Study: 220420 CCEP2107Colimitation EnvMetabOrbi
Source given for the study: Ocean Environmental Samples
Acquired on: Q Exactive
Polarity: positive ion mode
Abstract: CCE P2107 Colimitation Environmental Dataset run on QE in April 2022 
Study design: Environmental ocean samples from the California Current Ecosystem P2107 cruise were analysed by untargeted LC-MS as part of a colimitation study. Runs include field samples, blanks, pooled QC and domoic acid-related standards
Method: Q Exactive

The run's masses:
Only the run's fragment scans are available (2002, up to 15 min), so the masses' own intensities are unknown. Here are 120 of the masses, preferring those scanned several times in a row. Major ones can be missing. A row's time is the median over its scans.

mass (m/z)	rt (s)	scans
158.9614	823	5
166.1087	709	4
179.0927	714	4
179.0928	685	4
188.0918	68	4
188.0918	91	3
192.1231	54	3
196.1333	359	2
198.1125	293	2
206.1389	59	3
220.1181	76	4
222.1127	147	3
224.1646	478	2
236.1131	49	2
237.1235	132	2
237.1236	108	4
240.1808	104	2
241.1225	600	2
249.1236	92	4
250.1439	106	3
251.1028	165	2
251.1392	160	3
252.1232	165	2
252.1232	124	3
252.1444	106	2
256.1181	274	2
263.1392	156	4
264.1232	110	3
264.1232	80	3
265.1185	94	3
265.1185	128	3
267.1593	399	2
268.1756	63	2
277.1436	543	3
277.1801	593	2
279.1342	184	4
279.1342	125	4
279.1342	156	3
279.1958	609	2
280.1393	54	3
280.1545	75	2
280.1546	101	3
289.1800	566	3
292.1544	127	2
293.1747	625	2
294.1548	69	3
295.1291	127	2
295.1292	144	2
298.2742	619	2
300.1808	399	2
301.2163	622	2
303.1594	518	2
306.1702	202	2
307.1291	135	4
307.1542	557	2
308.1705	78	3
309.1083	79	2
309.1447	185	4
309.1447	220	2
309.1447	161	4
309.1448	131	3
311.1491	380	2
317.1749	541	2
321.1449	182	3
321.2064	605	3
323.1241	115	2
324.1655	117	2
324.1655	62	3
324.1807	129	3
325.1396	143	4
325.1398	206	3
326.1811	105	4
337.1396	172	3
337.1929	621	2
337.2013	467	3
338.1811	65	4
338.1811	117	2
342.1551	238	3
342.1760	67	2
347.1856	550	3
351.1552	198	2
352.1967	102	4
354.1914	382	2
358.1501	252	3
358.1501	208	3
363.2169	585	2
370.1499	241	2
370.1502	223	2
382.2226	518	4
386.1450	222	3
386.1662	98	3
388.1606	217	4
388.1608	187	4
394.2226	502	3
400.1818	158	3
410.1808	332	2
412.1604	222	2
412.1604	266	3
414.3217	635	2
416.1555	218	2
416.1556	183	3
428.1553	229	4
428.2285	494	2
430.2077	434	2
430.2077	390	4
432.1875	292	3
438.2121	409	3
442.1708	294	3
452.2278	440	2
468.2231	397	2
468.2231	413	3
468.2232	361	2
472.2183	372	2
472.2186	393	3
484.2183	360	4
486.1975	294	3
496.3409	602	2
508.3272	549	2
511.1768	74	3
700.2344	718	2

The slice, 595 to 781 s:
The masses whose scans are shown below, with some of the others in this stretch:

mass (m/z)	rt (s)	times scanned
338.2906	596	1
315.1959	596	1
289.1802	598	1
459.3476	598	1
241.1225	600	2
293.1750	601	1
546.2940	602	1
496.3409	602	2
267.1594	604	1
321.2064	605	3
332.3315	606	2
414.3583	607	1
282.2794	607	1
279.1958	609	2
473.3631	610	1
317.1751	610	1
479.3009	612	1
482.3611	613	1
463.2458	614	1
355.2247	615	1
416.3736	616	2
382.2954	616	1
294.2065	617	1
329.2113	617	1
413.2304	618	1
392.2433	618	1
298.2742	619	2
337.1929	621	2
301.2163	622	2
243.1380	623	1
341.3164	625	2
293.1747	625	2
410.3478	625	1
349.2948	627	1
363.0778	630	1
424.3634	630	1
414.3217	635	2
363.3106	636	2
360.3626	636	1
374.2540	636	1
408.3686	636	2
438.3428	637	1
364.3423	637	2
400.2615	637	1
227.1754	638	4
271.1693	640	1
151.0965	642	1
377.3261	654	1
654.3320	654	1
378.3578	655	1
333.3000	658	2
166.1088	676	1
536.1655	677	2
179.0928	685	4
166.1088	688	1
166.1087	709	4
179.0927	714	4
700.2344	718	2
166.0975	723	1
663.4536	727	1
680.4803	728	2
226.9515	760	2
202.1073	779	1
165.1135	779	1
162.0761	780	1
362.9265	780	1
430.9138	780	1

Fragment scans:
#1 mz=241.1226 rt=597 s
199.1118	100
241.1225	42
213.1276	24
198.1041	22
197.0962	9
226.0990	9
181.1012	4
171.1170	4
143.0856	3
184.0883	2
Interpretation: Composition C16H17O2+; not identified further.
Peak formulas, by exact mass:
- m/z 181.1012 C14H13+
- m/z 197.0962 C14H13O+
- m/z 198.1041 C14H14O+•
- m/z 199.1118 C14H15O+
- m/z 213.1276 C15H17O+
- m/z 241.1225 C16H17O2+ (precursor)

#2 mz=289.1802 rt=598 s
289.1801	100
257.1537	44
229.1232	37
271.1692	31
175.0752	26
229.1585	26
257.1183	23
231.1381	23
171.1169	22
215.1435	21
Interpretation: Composition C18H25O3+; not identified further.
Peak formulas, by exact mass:
- m/z 171.1169 C13H15+
- m/z 175.0752 C11H11O2+
- m/z 215.1435 C15H19O+
- m/z 229.1232 C15H17O2+
- m/z 229.1585 C16H21O+
- m/z 231.1381 C15H19O2+
- m/z 257.1537 C17H21O2+
- m/z 271.1692 C18H23O2+
- m/z 289.1801 C18H25O3+ (precursor)

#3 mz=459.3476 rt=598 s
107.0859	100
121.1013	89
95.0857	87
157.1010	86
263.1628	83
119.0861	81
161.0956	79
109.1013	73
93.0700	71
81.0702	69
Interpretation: Ion formula probably C29H47O4+.
Peak formulas, by exact mass:
- m/z 81.0702 C6H9+
- m/z 93.0700 C7H9+
- m/z 95.0857 C7H11+
- m/z 107.0859 C8H11+
- m/z 109.1013 C8H13+
- m/z 119.0861 C9H11+
- m/z 121.1013 C9H13+
- m/z 157.1010 C12H13+
- m/z 161.0956 C11H13O+

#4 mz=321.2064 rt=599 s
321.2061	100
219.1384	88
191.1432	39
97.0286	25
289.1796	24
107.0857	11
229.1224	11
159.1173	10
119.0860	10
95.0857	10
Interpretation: Composition C19H29O4+; not identified further.
Peak formulas, by exact mass:
- m/z 95.0857 C7H11+
- m/z 97.0286 C5H5O2+
- m/z 107.0857 C8H11+
- m/z 119.0860 C9H11+
- m/z 159.1173 C12H15+
- m/z 191.1432 C13H19O+
- m/z 219.1384 C14H19O2+
- m/z 289.1796 C18H25O3+
- m/z 321.2061 C19H29O4+ (precursor)

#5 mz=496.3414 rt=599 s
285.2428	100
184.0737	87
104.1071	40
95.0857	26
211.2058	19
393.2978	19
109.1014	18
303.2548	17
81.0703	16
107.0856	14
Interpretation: [M+H]+ of LPC 16:0, C24H50NO7P (rule-based lipid annotation).
Peak formulas, by exact mass:
- m/z 81.0703 C6H9+
- m/z 95.0857 C7H11+
- m/z 104.1071 C5H14NO+
- m/z 107.0856 C8H11+
- m/z 109.1014 C8H13+
- m/z 184.0737 C5H15NO4P+
- m/z 211.2058 C14H27O+
- m/z 285.2428 C17H33O3+

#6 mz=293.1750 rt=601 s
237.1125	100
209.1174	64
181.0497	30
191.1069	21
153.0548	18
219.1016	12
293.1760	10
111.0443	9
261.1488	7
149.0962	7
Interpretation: Composition C17H25O4+; not identified further.
Peak formulas, by exact mass:
- m/z 111.0443 C6H7O2+
- m/z 149.0962 C10H13O+
- m/z 153.0548 C8H9O3+
- m/z 181.0497 C9H9O4+
- m/z 191.1069 C12H15O2+
- m/z 209.1174 C12H17O3+
- m/z 219.1016 C13H15O3+
- m/z 237.1125 C13H17O4+
- m/z 261.1488 C16H21O3+
- m/z 293.1760 C17H25O4+ (precursor)

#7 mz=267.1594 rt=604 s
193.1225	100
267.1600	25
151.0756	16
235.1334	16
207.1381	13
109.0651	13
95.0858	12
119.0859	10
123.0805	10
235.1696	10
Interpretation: Composition C15H23O4+; not identified further.
Peak formulas, by exact mass:
- m/z 95.0858 C7H11+
- m/z 109.0651 C7H9O+
- m/z 119.0859 C9H11+
- m/z 123.0805 C8H11O+
- m/z 151.0756 C9H11O2+
- m/z 193.1225 C12H17O2+
- m/z 207.1381 C13H19O2+
- m/z 235.1334 C14H19O3+
- m/z 267.1600 C15H23O4+ (precursor)

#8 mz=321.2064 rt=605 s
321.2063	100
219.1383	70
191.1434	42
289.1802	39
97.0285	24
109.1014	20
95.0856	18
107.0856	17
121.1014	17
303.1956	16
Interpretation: Composition C19H29O4+; not identified further.
Peak formulas, by exact mass:
- m/z 95.0856 C7H11+
- m/z 97.0285 C5H5O2+
- m/z 107.0856 C8H11+
- m/z 109.1014 C8H13+
- m/z 121.1014 C9H13+
- m/z 191.1434 C13H19O+
- m/z 219.1383 C14H19O2+
- m/z 289.1802 C18H25O3+
- m/z 303.1956 C19H27O3+
- m/z 321.2063 C19H29O4+ (precursor)

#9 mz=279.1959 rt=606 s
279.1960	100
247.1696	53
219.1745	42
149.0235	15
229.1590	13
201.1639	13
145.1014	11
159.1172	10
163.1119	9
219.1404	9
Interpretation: Composition C17H27O3+; not identified further.
Peak formulas, by exact mass:
- m/z 145.1014 C11H13+
- m/z 159.1172 C12H15+
- m/z 163.1119 C11H15O+
- m/z 201.1639 C15H21+
- m/z 219.1745 C15H23O+
- m/z 229.1590 C16H21O+
- m/z 247.1696 C16H23O2+
- m/z 279.1960 C17H27O3+ (precursor)

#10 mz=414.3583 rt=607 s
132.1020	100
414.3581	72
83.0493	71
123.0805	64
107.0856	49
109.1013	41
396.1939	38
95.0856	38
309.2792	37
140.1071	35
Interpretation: Ion formula probably C24H48NO4+. Likely class: Fatty Acyls.
Peak formulas, by exact mass:
- m/z 83.0493 C5H7O+
- m/z 95.0856 C7H11+
- m/z 107.0856 C8H11+
- m/z 109.1013 C8H13+
- m/z 123.0805 C8H11O+
- m/z 132.1020 C6H14NO2+
- m/z 140.1071 C8H14NO+
- m/z 309.2792 C20H37O2+
- m/z 414.3581 C24H48NO4+ (precursor)

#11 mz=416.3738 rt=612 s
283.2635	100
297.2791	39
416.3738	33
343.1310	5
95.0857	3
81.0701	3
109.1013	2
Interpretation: Composition C24H50NO4+; not identified further.
Peak formulas, by exact mass:
- m/z 283.2635 C18H35O2+
- m/z 297.2791 C19H37O2+
- m/z 416.3738 C24H50NO4+ (precursor)

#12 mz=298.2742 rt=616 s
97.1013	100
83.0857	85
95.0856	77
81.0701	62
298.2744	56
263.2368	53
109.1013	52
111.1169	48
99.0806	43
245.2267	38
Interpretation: Composition C18H36NO2+; not identified further. Likely class: Fatty Acyls.
Peak formulas, by exact mass:
- m/z 81.0701 C6H9+
- m/z 83.0857 C6H11+
- m/z 95.0856 C7H11+
- m/z 97.1013 C7H13+
- m/z 99.0806 C6H11O+
- m/z 109.1013 C8H13+
- m/z 111.1169 C8H15+
- m/z 245.2267 C18H29+
- m/z 263.2368 C18H31O+
- m/z 298.2744 C18H36NO2+ (precursor)

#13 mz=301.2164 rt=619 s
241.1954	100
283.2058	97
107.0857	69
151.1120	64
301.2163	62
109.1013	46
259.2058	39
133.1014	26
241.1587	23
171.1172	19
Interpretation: Composition C20H29O2+; not identified further.
Peak formulas, by exact mass:
- m/z 107.0857 C8H11+
- m/z 109.1013 C8H13+
- m/z 133.1014 C10H13+
- m/z 151.1120 C10H15O+
- m/z 171.1172 C13H15+
- m/z 241.1587 C17H21O+
- m/z 241.1954 C18H25+
- m/z 259.2058 C18H27O+
- m/z 283.2058 C20H27O+
- m/z 301.2163 C20H29O2+ (precursor)

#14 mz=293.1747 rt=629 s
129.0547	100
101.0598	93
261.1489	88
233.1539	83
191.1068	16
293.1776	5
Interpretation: Ion C17H25O4+, likely [M+H]+ of C17H24O4; structure open.
Chance of each structure for C17H24O4 [M+H]+:
- COC(=O)CCCC(=O)c1cc(C(C)C)c(OC)cc1C (11%)
- methyl 5-(4-ethoxy-2,3,6-trimethylphenyl)-5-oxopentanoate, CCOc1cc(C)c(C(=O)CCCC(=O)OC)c(C)c1C (6%)
- something else (83%)
Peak formulas, by exact mass:
- m/z 101.0598 C5H9O2+
- m/z 129.0547 C6H9O3+
- m/z 191.1068 C12H15O2+
- m/z 233.1539 C15H21O2+
- m/z 261.1489 C16H21O3+
- m/z 293.1776 C17H25O4+ (precursor)

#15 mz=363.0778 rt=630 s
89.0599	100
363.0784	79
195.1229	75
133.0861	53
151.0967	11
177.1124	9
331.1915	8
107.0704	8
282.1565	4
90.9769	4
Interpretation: Small ions: 151.0967 C6H15O4+, 133.0861 C6H13O3+, 107.0704 C4H11O3+, 89.0599 C4H9O2+. Possible markers: 133.0861 (polyethylene glycol unit), 89.0599 (polyethylene glycol unit). Candidate ion formulas, none certain: C10H19O14+ 0.23.

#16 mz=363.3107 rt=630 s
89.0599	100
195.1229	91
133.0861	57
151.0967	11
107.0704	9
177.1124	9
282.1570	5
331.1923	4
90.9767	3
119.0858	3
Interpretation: Ion C20H43O5+, likely [M+H]+ of C20H42O5; structure open. Likely class: Organooxygen compounds.
Peak formulas, by exact mass:
- m/z 107.0704 C4H11O3+
- m/z 151.0967 C6H15O4+
- m/z 195.1229 C8H19O5+

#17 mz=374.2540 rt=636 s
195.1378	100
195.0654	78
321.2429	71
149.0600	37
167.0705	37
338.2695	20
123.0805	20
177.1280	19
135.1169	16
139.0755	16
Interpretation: Small ions: 167.0705 C9H11O3+, 139.0755 C8H11O2+, 135.1169 C10H15+, 123.0805 C8H11O+.

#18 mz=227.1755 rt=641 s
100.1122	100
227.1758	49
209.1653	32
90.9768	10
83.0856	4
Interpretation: Composition C12H23N2O2+; not identified further.
Peak formulas, by exact mass:
- m/z 83.0856 C6H11+
- m/z 100.1122 C6H14N+
- m/z 209.1653 C12H21N2O+
- m/z 227.1758 C12H23N2O2+ (precursor)

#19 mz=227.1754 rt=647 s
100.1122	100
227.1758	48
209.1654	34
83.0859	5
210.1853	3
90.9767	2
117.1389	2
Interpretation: Composition C12H23N2O2+; not identified further.
Peak formulas, by exact mass:
- m/z 83.0859 C6H11+
- m/z 100.1122 C6H14N+
- m/z 209.1654 C12H21N2O+
- m/z 227.1758 C12H23N2O2+ (precursor)

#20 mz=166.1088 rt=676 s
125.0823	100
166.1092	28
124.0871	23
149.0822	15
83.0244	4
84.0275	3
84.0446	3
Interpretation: Composition C7H12N5+; not identified further.
Peak formulas, by exact mass:
- m/z 124.0871 C6H10N3+
- m/z 125.0823 C5H9N4+
- m/z 149.0822 C7H9N4+
- m/z 166.1092 C7H12N5+ (precursor)

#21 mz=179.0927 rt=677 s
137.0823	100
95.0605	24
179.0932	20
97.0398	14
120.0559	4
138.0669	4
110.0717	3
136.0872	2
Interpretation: Composition C8H11N4O+; not identified further.
Peak formulas, by exact mass:
- m/z 95.0605 C5H7N2+
- m/z 97.0398 C4H5N2O+
- m/z 137.0823 C6H9N4+
- m/z 179.0932 C8H11N4O+ (precursor)

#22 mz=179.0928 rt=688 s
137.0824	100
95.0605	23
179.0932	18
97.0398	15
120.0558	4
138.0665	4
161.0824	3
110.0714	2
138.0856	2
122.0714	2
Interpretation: Composition C8H11N4O+; not identified further.
Peak formulas, by exact mass:
- m/z 95.0605 C5H7N2+
- m/z 97.0398 C4H5N2O+
- m/z 120.0558 C6H6N3+
- m/z 137.0824 C6H9N4+
- m/z 179.0932 C8H11N4O+ (precursor)

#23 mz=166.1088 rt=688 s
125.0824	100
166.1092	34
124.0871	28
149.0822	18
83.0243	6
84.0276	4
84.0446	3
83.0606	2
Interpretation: Composition C7H12N5+; not identified further.
Peak formulas, by exact mass:
- m/z 124.0871 C6H10N3+
- m/z 125.0824 C5H9N4+
- m/z 149.0822 C7H9N4+
- m/z 166.1092 C7H12N5+ (precursor)

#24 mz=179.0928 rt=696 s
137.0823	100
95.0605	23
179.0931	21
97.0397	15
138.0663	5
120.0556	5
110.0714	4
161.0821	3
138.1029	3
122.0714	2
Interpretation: Composition C8H11N4O+; not identified further.
Peak formulas, by exact mass:
- m/z 95.0605 C5H7N2+
- m/z 97.0397 C4H5N2O+
- m/z 120.0556 C6H6N3+
- m/z 137.0823 C6H9N4+
- m/z 138.0663 C6H8N3O+
- m/z 179.0931 C8H11N4O+ (precursor)

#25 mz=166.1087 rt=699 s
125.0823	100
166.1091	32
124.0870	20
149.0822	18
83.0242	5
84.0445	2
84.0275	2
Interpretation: Composition C7H12N5+; not identified further.
Peak formulas, by exact mass:
- m/z 124.0870 C6H10N3+
- m/z 125.0823 C5H9N4+
- m/z 149.0822 C7H9N4+
- m/z 166.1091 C7H12N5+ (precursor)

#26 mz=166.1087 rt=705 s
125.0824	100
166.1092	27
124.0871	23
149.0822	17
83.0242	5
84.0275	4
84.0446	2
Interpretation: Composition C7H12N5+; not identified further.
Peak formulas, by exact mass:
- m/z 124.0871 C6H10N3+
- m/z 125.0824 C5H9N4+
- m/z 149.0822 C7H9N4+
- m/z 166.1092 C7H12N5+ (precursor)

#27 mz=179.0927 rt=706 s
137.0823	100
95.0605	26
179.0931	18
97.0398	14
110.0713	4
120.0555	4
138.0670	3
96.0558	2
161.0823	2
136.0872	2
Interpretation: Composition C8H11N4O+; not identified further.
Peak formulas, by exact mass:
- m/z 95.0605 C5H7N2+
- m/z 97.0398 C4H5N2O+
- m/z 110.0713 C5H8N3+
- m/z 137.0823 C6H9N4+
- m/z 179.0931 C8H11N4O+ (precursor)

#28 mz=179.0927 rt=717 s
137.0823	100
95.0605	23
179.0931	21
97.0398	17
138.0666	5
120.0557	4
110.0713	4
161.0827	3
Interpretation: Composition C8H11N4O+; not identified further.
Peak formulas, by exact mass:
- m/z 95.0605 C5H7N2+
- m/z 97.0398 C4H5N2O+
- m/z 110.0713 C5H8N3+
- m/z 120.0557 C6H6N3+
- m/z 137.0823 C6H9N4+
- m/z 138.0666 C6H8N3O+
- m/z 179.0931 C8H11N4O+ (precursor)

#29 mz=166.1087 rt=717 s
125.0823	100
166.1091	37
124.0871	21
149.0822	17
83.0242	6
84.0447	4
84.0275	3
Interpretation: Composition C7H12N5+; not identified further.
Peak formulas, by exact mass:
- m/z 124.0871 C6H10N3+
- m/z 125.0823 C5H9N4+
- m/z 149.0822 C7H9N4+
- m/z 166.1091 C7H12N5+ (precursor)

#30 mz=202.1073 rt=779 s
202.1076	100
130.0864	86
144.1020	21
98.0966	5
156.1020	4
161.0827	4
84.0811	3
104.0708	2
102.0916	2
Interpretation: Composition C9H16NO4+; not identified further.
Peak formulas, by exact mass:
- m/z 84.0811 C5H10N+
- m/z 98.0966 C6H12N+
- m/z 130.0864 C6H12NO2+
- m/z 144.1020 C7H14NO2+
- m/z 156.1020 C8H14NO2+
- m/z 202.1076 C9H16NO4+ (precursor)

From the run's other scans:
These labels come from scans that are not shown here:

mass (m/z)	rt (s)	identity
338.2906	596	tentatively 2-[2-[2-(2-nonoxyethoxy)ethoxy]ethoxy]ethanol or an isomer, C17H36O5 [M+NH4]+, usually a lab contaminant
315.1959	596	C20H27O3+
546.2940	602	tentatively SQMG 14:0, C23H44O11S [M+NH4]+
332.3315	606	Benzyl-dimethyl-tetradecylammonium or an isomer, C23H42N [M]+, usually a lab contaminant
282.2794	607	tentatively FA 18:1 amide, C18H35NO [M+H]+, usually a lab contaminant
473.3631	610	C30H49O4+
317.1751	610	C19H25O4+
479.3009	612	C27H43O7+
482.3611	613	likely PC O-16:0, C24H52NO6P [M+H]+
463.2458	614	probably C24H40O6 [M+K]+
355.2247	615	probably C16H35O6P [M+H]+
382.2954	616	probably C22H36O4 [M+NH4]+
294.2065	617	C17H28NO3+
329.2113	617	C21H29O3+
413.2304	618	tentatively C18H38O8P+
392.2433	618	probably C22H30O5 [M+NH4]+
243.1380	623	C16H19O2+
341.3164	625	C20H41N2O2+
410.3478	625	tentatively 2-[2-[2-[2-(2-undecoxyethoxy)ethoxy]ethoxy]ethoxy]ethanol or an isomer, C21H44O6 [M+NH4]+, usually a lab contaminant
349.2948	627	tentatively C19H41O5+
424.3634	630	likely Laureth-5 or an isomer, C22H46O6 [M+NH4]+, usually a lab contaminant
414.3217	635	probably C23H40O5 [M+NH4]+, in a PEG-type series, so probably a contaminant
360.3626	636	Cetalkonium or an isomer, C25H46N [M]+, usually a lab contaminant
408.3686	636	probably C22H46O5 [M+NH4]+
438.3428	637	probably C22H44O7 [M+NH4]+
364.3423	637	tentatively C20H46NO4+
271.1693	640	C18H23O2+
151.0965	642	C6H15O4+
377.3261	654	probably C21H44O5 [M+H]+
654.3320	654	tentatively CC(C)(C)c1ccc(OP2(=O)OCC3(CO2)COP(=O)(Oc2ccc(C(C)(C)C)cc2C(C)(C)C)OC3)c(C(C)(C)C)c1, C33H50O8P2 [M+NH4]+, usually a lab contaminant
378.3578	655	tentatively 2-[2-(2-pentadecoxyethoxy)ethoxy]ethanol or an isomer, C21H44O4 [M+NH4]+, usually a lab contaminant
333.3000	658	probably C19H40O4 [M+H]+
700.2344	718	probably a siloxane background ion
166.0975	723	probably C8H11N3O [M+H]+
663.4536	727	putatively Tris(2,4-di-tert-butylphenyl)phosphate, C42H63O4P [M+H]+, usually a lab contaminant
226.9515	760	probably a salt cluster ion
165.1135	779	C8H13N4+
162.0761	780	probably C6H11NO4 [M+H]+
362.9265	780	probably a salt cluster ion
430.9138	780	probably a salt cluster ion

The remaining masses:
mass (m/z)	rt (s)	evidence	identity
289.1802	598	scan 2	C18H25O3+
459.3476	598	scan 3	tentatively C29H47O4+
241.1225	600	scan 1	C16H17O2+
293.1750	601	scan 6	C17H25O4+
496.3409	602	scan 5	LPC 16:0, C24H50NO7P [M+H]+
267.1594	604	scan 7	C15H23O4+
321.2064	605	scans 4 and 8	C19H29O4+
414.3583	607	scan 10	tentatively C24H48NO4+
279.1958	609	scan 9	C17H27O3+
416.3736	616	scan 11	C24H50NO4+
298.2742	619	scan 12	C18H36NO2+
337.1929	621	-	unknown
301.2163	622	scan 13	C20H29O2+
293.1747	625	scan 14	probably C17H24O4 [M+H]+
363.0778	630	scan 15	unknown
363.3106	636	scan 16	probably C20H42O5 [M+H]+
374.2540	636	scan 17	unknown
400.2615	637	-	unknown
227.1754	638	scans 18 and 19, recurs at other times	C12H23N2O2+ (perhaps background, or a peak's tail)
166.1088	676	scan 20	C7H12N5+
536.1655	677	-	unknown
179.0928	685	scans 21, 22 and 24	C8H11N4O+
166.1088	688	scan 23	C7H12N5+
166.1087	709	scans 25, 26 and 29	C7H12N5+
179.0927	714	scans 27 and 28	C8H11N4O+
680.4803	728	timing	probably [M+NH4]+ of the molecule that gives 663.4536 (putatively Tris(2,4-di-tert-butylphenyl)phosphate), usually a lab contaminant
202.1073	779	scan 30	C9H16NO4+

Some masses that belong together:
- At 727 s, 2 masses probably come from one molecule, putatively Tris(2,4-di-tert-butylphenyl)phosphate (C42H63O4P), usually a lab contaminant: 663.4536 [M+H]+ and 680.4803 [M+NH4]+.